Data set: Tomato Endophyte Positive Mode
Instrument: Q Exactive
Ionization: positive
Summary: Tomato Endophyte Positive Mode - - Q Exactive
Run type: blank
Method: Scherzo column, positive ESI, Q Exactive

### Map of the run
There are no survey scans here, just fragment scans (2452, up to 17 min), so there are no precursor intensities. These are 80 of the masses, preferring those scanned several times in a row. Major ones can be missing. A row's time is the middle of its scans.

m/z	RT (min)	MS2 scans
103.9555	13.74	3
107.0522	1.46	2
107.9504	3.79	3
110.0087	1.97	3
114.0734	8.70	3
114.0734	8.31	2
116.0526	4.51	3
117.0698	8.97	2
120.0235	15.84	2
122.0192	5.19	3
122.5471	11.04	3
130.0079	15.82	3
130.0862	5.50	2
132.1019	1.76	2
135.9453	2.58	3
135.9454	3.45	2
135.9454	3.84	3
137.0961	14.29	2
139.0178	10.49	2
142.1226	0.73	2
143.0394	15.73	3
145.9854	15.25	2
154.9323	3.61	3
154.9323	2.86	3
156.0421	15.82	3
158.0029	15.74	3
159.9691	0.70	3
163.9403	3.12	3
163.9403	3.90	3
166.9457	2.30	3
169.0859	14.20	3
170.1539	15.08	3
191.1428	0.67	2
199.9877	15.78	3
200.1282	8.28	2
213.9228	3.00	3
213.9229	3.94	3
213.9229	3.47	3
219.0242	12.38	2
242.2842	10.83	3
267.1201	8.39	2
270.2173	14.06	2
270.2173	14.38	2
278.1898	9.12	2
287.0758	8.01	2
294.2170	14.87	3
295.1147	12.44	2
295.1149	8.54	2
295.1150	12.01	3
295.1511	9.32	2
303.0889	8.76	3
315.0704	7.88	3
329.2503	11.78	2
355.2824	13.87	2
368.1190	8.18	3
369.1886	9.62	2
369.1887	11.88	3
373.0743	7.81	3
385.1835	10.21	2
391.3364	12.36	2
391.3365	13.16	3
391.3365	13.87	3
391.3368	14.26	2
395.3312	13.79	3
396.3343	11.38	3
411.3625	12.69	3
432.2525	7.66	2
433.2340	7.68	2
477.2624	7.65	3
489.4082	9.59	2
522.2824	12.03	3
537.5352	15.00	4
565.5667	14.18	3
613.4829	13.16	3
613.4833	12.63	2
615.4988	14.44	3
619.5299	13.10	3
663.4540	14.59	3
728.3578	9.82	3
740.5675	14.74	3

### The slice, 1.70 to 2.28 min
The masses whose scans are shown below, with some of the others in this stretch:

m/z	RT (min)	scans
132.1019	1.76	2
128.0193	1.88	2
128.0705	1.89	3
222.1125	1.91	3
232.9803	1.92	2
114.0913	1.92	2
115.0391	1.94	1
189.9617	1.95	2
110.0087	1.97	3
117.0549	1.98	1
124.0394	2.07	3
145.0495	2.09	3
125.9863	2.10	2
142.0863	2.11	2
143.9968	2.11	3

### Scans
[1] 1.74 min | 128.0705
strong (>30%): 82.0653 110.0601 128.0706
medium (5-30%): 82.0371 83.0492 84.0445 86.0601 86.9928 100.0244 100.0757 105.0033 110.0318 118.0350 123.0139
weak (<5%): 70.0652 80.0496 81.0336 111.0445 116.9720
Composition C6H10NO2+; not identified further.
Assigned peaks:
- 128.0706 = precursor
- 111.0445 = C6H7O2+
- 110.0601 = C6H8NO+
- 100.0757 = C5H10NO+
- 86.0601 = C4H8NO+
- 84.0445 = C4H6NO+
- 83.0492 = C5H7O+
- 82.0653 = C5H8N+
- 81.0336 = C5H5O+
- 80.0496 = C5H6N+
- 70.0652 = C4H8N+

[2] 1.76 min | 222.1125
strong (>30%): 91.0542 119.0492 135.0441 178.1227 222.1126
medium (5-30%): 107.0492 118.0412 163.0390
Composition C12H16NO3+; not identified further.
Assigned peaks:
- 222.1126 = precursor
- 178.1227 = C11H16NO+
- 163.0390 = C9H7O3+
- 135.0441 = C8H7O2+
- 119.0492 = C8H7O+
- 118.0412 = C8H6O+•
- 107.0492 = C7H7O+
- 91.0542 = C7H7+

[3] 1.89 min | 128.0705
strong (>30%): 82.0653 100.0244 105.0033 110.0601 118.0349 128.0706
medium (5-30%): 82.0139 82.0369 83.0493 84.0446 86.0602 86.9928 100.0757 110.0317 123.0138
Composition C6H10NO2+; not identified further.

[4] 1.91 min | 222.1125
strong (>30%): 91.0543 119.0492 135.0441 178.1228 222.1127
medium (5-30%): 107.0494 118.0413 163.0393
Composition C12H16NO3+; not identified further.
Assigned peaks:
- 222.1127 = precursor
- 178.1228 = C11H16NO+
- 163.0393 = C9H7O3+
- 135.0441 = C8H7O2+
- 119.0492 = C8H7O+
- 118.0413 = C8H6O+•
- 107.0494 = C7H7O+
- 91.0543 = C7H7+

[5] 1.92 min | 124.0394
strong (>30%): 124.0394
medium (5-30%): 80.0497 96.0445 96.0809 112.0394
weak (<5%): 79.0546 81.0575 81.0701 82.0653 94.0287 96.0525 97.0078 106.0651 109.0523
Ion C6H6NO2+, likely [M+H]+ of C6H5NO2; structure open. Likely class: Pyridines and derivatives. This scan alone may not settle the call.
Chance of each structure for C6H5NO2 [M+H]+:
- 0.41 nicotinic acid, O=C(O)c1cccnc1
- 0.04 Isonicotinic acid, O=C(O)c1ccncc1
- 0.55 something else
Assigned peaks:
- 124.0394 = precursor
- 96.0445 = C5H6NO+
- 94.0287 = C5H4NO+
- 80.0497 = C5H6N+

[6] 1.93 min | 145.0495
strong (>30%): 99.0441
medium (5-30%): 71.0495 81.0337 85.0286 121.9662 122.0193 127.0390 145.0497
Composition C6H9O4+; not identified further.
Assigned peaks:
- 145.0497 = precursor
- 127.0390 = C6H7O3+
- 99.0441 = C5H7O2+
- 85.0286 = C4H5O2+
- 81.0337 = C5H5O+
- 71.0495 = C4H7O+

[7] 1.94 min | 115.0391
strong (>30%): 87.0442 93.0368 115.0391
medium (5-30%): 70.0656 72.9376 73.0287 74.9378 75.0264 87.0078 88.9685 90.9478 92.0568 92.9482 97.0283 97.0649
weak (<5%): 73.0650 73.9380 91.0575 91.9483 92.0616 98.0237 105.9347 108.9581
Composition C5H7O3+; not identified further.

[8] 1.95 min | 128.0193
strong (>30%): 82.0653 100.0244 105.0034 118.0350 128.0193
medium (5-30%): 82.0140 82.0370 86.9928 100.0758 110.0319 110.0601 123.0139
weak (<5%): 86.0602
Likely magnesium adduct ion: MgC3H6NO3+.

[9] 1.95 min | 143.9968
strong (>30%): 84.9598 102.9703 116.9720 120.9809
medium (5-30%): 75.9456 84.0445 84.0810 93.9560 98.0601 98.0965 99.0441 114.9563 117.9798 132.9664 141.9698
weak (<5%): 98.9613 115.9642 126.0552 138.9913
Likely calcium adduct ion: CaC4H5N2Na+. This scan alone may not settle the call.

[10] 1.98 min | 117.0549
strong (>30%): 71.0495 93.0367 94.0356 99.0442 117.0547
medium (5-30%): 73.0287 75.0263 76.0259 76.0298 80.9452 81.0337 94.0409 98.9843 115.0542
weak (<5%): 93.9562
Ion C5H9O3+, likely [M+H]+ of C5H8O3; structure open.

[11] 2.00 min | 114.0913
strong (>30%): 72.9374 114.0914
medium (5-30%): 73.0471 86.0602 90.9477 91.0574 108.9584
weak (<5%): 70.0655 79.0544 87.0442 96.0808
Composition C6H12NO+; not identified further. This ion alone may not settle the call.

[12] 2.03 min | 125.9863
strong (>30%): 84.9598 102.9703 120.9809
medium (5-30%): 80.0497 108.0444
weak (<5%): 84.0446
Likely calcium adduct ion: CaC3H4NO2+.

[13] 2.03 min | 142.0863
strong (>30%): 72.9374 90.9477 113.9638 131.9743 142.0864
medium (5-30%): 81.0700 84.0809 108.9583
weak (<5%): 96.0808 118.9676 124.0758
Best ion formula, uncertain: C7H12NO2+. Much of the strong signal is not assigned to this ion.

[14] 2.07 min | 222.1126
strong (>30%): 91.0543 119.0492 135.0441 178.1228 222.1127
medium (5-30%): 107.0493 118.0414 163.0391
Composition C12H16NO3+; not identified further.
Assigned peaks:
- 222.1127 = precursor
- 178.1228 = C11H16NO+
- 163.0391 = C9H7O3+
- 135.0441 = C8H7O2+
- 119.0492 = C8H7O+
- 118.0414 = C8H6O+•
- 107.0493 = C7H7O+
- 91.0543 = C7H7+

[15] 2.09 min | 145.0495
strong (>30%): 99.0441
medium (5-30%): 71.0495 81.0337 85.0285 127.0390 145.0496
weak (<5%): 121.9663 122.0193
Composition C6H9O4+; not identified further.
Assigned peaks:
- 145.0496 = precursor
- 127.0390 = C6H7O3+
- 99.0441 = C5H7O2+
- 85.0285 = C4H5O2+
- 81.0337 = C5H5O+
- 71.0495 = C4H7O+

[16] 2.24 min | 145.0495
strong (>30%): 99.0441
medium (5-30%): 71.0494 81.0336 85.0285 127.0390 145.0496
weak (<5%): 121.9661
Composition C6H9O4+; not identified further.
Assigned peaks:
- 145.0496 = precursor
- 127.0390 = C6H7O3+
- 99.0441 = C5H7O2+
- 85.0285 = C4H5O2+
- 81.0336 = C5H5O+
- 71.0494 = C4H7O+

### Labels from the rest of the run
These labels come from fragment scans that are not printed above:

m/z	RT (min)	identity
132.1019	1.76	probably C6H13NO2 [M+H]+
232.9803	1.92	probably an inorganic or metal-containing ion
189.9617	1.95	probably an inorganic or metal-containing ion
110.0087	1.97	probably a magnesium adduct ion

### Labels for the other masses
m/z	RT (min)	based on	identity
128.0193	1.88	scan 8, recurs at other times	probably a magnesium adduct ion (perhaps background, or a peak's tail)
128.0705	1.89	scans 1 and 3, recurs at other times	C6H10NO2+ (perhaps background, or a peak's tail)
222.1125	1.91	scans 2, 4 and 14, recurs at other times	C12H16NO3+ (perhaps background, or a peak's tail)
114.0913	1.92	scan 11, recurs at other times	probably C6H12NO+ (perhaps background, or a peak's tail)
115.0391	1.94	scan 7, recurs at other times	probably C5H7O3+ (perhaps background, or a peak's tail)
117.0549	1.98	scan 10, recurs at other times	probably C5H8O3 [M+H]+ (perhaps background, or a peak's tail)
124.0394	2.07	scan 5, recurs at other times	probably C6H5NO2 [M+H]+ (perhaps background, or a peak's tail)
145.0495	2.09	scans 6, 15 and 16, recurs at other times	C6H9O4+ (perhaps background, or a peak's tail)
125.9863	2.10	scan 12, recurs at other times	probably a calcium adduct ion (perhaps background, or a peak's tail)
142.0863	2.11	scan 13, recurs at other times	tentatively C7H12NO2+ (the spectrum may be mixed) (perhaps background, or a peak's tail)
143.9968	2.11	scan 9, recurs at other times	probably a calcium adduct ion (perhaps background, or a peak's tail)